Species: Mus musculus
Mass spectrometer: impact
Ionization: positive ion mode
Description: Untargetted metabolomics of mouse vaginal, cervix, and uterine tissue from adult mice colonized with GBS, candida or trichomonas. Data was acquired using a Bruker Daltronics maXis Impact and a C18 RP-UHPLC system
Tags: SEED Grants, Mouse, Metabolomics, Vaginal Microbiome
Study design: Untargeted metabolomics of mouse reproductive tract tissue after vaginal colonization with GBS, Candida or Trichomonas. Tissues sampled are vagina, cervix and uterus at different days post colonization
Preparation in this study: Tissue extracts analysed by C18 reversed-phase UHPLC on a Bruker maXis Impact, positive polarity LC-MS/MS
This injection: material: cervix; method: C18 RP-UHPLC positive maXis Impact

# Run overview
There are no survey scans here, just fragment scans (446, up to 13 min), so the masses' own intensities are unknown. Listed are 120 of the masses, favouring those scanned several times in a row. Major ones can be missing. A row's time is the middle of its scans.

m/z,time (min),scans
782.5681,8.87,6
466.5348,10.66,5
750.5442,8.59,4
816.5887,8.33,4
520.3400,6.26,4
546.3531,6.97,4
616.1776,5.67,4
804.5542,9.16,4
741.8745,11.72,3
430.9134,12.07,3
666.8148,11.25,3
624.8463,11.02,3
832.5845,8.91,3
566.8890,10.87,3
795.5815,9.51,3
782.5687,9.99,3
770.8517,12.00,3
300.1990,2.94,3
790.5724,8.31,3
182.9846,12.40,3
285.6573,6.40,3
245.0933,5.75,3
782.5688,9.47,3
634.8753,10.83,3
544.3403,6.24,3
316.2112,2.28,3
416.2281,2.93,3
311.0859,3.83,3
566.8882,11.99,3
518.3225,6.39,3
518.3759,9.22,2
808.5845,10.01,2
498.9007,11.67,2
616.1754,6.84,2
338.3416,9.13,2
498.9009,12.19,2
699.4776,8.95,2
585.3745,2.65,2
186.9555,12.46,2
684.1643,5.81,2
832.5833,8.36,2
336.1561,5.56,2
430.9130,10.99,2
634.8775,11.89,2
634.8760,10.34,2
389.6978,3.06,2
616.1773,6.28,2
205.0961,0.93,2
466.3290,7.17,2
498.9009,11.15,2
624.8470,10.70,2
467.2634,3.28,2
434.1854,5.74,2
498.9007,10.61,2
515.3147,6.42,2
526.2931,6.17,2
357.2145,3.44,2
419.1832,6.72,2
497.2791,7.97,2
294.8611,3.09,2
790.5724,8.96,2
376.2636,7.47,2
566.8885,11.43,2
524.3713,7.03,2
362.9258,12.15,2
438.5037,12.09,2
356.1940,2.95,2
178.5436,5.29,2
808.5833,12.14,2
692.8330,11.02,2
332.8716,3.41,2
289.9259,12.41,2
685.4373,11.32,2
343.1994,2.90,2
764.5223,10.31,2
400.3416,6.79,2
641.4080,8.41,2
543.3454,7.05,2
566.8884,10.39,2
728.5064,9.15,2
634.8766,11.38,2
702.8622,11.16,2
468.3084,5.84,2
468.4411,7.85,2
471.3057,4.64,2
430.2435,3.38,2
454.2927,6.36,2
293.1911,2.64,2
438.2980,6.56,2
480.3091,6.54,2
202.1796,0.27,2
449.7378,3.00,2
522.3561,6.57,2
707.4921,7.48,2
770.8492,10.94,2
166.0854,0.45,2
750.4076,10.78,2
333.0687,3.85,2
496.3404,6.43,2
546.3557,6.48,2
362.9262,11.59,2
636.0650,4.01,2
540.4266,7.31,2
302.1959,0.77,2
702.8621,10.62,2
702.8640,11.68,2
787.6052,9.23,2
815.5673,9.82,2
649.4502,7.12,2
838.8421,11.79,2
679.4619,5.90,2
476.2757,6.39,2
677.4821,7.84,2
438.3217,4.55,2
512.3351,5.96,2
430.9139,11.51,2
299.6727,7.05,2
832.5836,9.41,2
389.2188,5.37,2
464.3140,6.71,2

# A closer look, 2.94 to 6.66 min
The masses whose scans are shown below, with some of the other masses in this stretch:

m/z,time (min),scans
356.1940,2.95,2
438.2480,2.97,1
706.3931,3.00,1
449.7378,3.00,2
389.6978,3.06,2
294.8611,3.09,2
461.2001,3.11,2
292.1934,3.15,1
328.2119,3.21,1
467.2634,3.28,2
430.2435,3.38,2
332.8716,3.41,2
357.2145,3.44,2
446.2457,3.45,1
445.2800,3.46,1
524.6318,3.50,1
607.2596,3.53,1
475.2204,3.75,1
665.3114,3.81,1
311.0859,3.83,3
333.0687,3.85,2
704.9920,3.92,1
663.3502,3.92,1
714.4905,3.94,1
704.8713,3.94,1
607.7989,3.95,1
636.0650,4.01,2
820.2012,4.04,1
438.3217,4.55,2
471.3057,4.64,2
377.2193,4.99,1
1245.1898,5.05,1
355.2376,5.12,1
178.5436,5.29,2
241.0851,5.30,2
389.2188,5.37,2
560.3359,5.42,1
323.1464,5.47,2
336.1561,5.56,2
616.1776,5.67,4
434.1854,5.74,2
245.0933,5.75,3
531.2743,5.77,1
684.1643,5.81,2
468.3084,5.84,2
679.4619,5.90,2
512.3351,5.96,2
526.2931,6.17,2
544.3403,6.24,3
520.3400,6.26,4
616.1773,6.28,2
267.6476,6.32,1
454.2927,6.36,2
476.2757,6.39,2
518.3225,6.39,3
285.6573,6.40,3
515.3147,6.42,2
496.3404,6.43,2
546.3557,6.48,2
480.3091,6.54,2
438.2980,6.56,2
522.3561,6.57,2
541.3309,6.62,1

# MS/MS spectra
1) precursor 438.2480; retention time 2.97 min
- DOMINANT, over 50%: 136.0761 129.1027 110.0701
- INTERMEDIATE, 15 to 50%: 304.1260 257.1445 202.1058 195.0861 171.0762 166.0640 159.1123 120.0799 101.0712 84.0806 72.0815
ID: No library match. No confident formula. Fragments with one fitting formula: 159.1123 C7H15N2O2+, 120.0799 C8H10N+, 110.0701 C5H8N3+, 101.0712 C4H9N2O+, 84.0806 C5H10N+. Commonly read as 120.0799 (phenylalanine immonium), 110.0701 (histidine immonium), 84.0806 (lysine or pipecolate immonium), though other structures fit.

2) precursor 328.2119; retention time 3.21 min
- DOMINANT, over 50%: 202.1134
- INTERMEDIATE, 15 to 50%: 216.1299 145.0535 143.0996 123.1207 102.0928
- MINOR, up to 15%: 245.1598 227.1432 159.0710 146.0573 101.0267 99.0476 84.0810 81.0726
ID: Tentative composition C17H30NO5+. This spectrum alone may not be enough to confirm it. Much of the strong signal is not assigned to this ion.

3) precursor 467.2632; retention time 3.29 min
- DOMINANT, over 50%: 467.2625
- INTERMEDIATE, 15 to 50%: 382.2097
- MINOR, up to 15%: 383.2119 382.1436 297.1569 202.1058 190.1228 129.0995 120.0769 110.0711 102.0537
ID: Tentative composition C24H36N4NaO4+.
Structure candidates for C24H36N4O4 [M+Na]+, most likely first:
  CCCNC(=O)N(C)CC1Oc2ncc(C3=CCCC3)cc2C(=O)N(C(C)CO)CC1C (7%)
  CC(C)NC(=O)N1CCC(CC(=O)O)C(CCN2CC3CC(C2)c2cccc(=O)n2C3)C1 (4%)
  other (89%)
Fragment ions:
  467.2625 C24H36N4NaO4+ (precursor)
  297.1569 C16H22N2NaO2+ loss of C8H14N2O2
  202.1058 C9H16NO4+
  190.1228 C12H16NO+
  120.0769 C3H10N3O2+
  110.0711 C5H8N3+
  102.0537 C4H8NO2+

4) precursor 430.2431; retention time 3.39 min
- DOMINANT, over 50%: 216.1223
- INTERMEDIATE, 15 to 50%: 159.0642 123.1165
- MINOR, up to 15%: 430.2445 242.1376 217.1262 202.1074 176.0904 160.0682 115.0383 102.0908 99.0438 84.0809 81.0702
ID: Likely COC(=O)CCC(=O)OCCN1C(C)(C)CC(OC(=O)CCC(=O)OC)CC1(C)C (C21H35NO8, [M+H]+). Likely class: Carboxylic acids and derivatives.
Structure candidates for C21H35NO8 [M+H]+, most likely first:
  COC(=O)CCC(=O)OCCN1C(C)(C)CC(OC(=O)CCC(=O)OC)CC1(C)C (78%)
  other (22%)
Fragment ions:
  430.2445 C21H36NO8+ (precursor)
  242.1376 C12H20NO4+ loss of C9H16O4
  216.1223 C10H18NO4+
  176.0904 C7H14NO4+
  159.0642 C7H11O4+ from *CCOC(=O)CCC(=O)OC
  123.1165 C9H15+
  115.0383 C5H7O3+ from *C(=O)CCC(=O)OC
  102.0908 C5H12NO+
  99.0438 C5H7O2+
  84.0809 C5H10N+ tetrahydropyridinium (piperidine type)

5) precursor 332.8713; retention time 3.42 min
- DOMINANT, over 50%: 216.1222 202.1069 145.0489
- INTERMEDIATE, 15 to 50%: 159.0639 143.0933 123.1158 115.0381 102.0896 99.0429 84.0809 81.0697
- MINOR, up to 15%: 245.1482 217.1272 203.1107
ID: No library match. No confident formula. Fragments with one fitting formula: 123.1158 C9H15+, 115.0381 C5H7O3+, 84.0809 C5H10N+, 81.0697 C6H9+. Commonly read as 84.0809 (lysine or pipecolate immonium), though other structures fit.

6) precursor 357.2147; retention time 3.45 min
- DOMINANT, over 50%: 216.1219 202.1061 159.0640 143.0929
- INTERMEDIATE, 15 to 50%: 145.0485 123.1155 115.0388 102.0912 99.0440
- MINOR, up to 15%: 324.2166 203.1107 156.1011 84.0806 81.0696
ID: Likely magnesium adduct ion: MgC17H34N2O2Cl+.

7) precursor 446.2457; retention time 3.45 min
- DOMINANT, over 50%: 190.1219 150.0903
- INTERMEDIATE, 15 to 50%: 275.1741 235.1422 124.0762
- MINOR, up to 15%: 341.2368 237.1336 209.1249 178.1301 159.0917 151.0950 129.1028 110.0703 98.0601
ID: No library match. No confident formula. Fragments with one fitting formula: 110.0703 C5H8N3+, 98.0601 C5H8NO+.

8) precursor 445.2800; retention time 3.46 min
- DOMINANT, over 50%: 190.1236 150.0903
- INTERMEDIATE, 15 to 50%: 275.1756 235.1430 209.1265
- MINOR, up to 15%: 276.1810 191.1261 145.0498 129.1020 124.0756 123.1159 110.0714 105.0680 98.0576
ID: Tentative composition C24H37N4O4+. Another ion of the same compound would help confirm this.
Fragment ions:
  275.1756 C16H23N2O2+ loss of C8H14N2O2
  235.1430 C13H19N2O2+
  150.0903 C9H12NO+
  129.1020 C6H13N2O+
  124.0756 C7H10NO+
  123.1159 C9H15+
  110.0714 C5H8N3+

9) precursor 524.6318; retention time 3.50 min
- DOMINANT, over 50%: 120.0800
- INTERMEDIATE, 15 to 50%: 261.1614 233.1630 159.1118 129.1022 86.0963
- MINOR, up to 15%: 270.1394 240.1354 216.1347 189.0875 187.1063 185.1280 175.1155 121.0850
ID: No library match. No confident formula. Fragments with one fitting formula: 129.1022 C6H13N2O+, 120.0800 C8H10N+, 86.0963 C5H12N+. Commonly read as 120.0800 (phenylalanine immonium), 86.0963 (leucine or isoleucine immonium), though other structures fit.

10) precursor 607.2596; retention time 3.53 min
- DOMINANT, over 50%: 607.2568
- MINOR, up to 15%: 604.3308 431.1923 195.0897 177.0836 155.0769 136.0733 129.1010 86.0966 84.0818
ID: Tentative composition C30H38F3N4O4S+. This scan alone may not settle the call.
Structure candidates for C30H37F3N4O4S [M+H]+, most likely first:
  C=CS(=O)(=O)NCC1CCN(C(=O)c2ccc(C(CC3CCCNC3)C(=O)NCc3ccc(C(F)(F)F)cc3)cc2)C1 (12%)
  other (88%)
Fragment ions:
  607.2568 C30H38F3N4O4S+ (precursor)
  195.0897 C5H15N4O2S+
  177.0836 C7H11F2N2O+
  129.1010 C6H13N2O+
  86.0966 C5H12N+

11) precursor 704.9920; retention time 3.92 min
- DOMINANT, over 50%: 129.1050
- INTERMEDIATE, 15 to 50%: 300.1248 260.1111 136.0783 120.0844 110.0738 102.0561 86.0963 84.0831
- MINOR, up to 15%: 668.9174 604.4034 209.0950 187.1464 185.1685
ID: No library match. No confident formula. Fragments with one fitting formula: 86.0963 C5H12N+. Commonly read as 86.0963 (leucine or isoleucine immonium), though other structures fit.

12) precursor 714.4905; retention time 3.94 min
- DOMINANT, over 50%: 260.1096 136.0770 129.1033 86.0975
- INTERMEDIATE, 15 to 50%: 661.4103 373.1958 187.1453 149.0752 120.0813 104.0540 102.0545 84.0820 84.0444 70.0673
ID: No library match. No confident formula. Fragments with one fitting formula: 102.0545 C4H8NO2+, 84.0444 C4H6NO+. Commonly read as 84.0444 (glutamate or glutamine fragment), though other structures fit.

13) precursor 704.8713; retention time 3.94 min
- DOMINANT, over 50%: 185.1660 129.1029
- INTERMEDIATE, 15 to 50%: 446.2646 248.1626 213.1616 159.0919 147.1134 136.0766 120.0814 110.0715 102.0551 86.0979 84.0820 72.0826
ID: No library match. No confident formula. Fragments with one fitting formula: 102.0551 C4H8NO2+.

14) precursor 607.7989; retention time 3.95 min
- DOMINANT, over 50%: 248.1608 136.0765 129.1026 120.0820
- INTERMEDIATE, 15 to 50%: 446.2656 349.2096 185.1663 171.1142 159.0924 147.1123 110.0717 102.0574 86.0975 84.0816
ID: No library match. No confident formula. Fragments with one fitting formula: 147.1123 C6H15N2O2+, 129.1026 C6H13N2O+.

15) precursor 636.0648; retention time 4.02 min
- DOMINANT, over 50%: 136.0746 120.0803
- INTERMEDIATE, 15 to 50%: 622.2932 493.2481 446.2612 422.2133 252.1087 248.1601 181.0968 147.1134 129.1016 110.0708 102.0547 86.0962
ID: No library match. No confident formula. Fragments with one fitting formula: 120.0803 C8H10N+, 110.0708 C5H8N3+, 102.0547 C4H8NO2+, 86.0962 C5H12N+. Commonly read as 120.0803 (phenylalanine immonium), 110.0708 (histidine immonium), 86.0962 (leucine or isoleucine immonium), though other structures fit.

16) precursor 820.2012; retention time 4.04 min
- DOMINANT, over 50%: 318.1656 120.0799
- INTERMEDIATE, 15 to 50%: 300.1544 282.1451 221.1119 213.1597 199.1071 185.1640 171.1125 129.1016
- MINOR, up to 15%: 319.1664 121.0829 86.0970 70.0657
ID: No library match. No confident formula. Fragments with one fitting formula: 120.0799 C8H10N+, 70.0657 C4H8N+. Commonly read as 120.0799 (phenylalanine immonium), though other structures fit.

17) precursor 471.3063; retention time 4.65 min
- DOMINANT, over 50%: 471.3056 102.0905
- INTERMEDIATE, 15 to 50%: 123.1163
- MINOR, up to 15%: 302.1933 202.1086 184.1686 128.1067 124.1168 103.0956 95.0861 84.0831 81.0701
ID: Ion C24H43N2O7+, likely [M+H]+ of C24H42N2O7; structure open.
Fragment ions:
  471.3056 C24H43N2O7+ (precursor)
  184.1686 C11H22NO+
  128.1067 C7H14NO+
  123.1163 C9H15+
  102.0905 C5H12NO+
  81.0701 C6H9+

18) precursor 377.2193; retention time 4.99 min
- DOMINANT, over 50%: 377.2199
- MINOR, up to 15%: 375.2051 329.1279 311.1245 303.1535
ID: Tentative composition C22H30N2NaO2+. This scan alone may not settle the call.

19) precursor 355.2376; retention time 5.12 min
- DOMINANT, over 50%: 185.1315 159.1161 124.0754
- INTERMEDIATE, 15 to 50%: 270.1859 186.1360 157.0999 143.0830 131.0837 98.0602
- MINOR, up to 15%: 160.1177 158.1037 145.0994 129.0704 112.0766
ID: Tentative composition C22H31N2O2+.
Fragment ions:
  185.1315 C14H17+ loss of C8H14N2O2
  159.1161 C12H15+ loss of C10H16N2O2
  157.0999 C12H13+ loss of C10H18N2O2
  124.0754 C7H10NO+
  98.0602 C5H8NO+

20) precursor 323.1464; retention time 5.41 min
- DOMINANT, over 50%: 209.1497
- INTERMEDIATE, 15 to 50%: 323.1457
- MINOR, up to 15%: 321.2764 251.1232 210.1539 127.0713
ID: Composition C15H24NaO6+; not identified further. This scan alone may not settle the call.
Fragment ions:
  323.1457 C15H24NaO6+ (precursor)
  209.1497 C11H22NaO2+ loss of C4H2O4

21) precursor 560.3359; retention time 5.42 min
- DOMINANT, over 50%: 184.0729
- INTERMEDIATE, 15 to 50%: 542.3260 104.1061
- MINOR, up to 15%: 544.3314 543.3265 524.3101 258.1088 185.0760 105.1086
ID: Ion C28H51NO8P+, likely [M+H]+ of C28H50NO8P; structure open.
Fragment ions:
  258.1088 C8H21NO6P+
  184.0729 C5H15NO4P+
  104.1061 C5H14NO+

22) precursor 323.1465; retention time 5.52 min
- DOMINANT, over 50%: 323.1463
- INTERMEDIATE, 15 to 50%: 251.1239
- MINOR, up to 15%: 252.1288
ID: Ion C15H24NaO6+, likely [M+Na]+ of C15H24O6; structure open.
Structure candidates for C15H24O6 [M+Na]+, most likely first:
  2-[2-(2-prop-2-enoyloxypropoxy)propoxy]propyl prop-2-enoate, C=CC(=O)OCC(C)OCC(C)OCC(C)OC(=O)C=C (14%)
  C=CC(=O)OC(C)COCC(C)OCC(C)OC(=O)C=C (4%)
  other (82%)
Fragment ions:
  323.1463 C15H24NaO6+ (precursor)
  251.1239 C12H20NaO4+ loss of C3H4O2

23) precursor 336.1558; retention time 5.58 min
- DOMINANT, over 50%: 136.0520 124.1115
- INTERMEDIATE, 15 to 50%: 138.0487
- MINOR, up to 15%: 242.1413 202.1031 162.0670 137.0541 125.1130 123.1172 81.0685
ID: Tentative composition C15H27ClNO5+.
Structure candidates for C15H26ClNO5 [M+H]+, most likely first:
  CC1(C)CC(OC(=O)CCC(=O)O)CC(C)(C)N1OCCCl (in silico) (15%)
  other (85%)
Fragment ions:
  136.0520 C5H11ClNO+
  124.1115 C8H14N+
  123.1172 C9H15+

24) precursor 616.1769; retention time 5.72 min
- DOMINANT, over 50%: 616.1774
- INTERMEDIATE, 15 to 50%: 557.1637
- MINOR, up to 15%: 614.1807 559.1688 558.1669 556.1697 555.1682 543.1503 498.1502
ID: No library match. Candidate ion formulas, none certain: C28H30N3O13+ 0.10.

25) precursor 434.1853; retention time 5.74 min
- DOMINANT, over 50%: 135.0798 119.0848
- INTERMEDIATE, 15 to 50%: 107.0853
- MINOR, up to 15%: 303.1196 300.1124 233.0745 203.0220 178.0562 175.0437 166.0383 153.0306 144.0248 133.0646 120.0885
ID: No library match. No confident formula. Fragments with one fitting formula: 119.0848 C9H11+, 107.0853 C8H11+.

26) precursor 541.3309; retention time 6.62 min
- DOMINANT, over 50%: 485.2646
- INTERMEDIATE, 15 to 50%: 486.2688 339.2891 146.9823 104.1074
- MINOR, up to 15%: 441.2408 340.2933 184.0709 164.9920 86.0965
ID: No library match. No confident formula. Mass differences fit C4H8 to 485.2646. Fragments with one fitting formula: 104.1074 C5H14NO+, 86.0965 C5H12N+. Commonly read as 104.1074 (choline), though other structures fit.

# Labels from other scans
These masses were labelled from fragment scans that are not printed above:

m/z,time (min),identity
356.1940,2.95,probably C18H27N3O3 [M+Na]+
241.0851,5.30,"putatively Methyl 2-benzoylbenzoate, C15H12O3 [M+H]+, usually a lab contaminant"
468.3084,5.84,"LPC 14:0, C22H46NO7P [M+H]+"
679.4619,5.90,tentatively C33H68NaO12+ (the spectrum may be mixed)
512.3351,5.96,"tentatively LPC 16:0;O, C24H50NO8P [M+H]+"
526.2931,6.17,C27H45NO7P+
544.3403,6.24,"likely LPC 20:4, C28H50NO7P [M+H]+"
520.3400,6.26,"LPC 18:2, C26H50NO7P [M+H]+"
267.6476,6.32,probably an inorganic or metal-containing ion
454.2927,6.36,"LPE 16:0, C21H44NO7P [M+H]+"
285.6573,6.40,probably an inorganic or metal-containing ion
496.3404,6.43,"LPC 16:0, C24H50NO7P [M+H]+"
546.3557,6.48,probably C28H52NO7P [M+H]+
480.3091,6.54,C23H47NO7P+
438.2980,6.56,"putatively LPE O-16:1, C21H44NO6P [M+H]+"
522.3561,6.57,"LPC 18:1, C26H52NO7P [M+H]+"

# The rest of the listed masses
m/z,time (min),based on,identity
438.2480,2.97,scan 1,unknown
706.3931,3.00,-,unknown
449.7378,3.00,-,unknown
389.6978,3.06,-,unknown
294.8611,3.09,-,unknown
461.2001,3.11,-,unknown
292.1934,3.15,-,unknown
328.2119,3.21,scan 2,tentatively C17H30NO5+ (the spectrum may be mixed)
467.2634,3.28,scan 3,tentatively C24H36N4NaO4+
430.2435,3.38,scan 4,"likely COC(=O)CCC(=O)OCCN1C(C)(C)CC(OC(=O)CCC(=O)OC)CC1(C)C, C21H35NO8 [M+H]+, usually a lab contaminant"
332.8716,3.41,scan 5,unknown
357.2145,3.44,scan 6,probably a magnesium adduct ion
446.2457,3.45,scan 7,unknown
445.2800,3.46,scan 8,tentatively C24H37N4O4+
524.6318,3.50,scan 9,unknown
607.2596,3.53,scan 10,tentatively C30H38F3N4O4S+
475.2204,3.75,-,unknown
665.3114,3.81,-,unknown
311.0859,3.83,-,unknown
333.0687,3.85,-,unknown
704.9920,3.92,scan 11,unknown
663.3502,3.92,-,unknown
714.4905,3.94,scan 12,unknown
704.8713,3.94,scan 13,unknown
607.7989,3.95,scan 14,unknown
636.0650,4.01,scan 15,unknown
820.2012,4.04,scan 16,unknown
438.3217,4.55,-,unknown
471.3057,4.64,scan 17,probably C24H42N2O7 [M+H]+
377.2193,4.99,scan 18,tentatively C22H30N2NaO2+
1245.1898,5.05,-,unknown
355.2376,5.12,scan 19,tentatively C22H31N2O2+
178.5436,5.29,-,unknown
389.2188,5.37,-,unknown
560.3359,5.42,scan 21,probably C28H50NO8P [M+H]+
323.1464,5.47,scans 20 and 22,probably C15H24O6 [M+Na]+
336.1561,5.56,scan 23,tentatively C15H27ClNO5+
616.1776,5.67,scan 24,unknown
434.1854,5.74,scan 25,unknown
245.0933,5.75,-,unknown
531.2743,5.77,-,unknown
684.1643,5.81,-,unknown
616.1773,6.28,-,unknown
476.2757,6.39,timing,probably [M+Na]+ of the molecule that gives 454.2927 (LPE 16:0)
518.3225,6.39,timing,probably [M+Na]+ of the molecule that gives 496.3404 (LPC 16:0)
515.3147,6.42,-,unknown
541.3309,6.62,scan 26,unknown

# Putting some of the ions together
- At 6.36 min, 2 masses probably come from one molecule, LPE 16:0 (C21H44NO7P): 454.2927 [M+H]+ and 476.2757 [M+Na]+.
- At 6.43 min, 2 masses probably come from one molecule, LPC 16:0 (C24H50NO7P): 496.3404 [M+H]+ and 518.3225 [M+Na]+.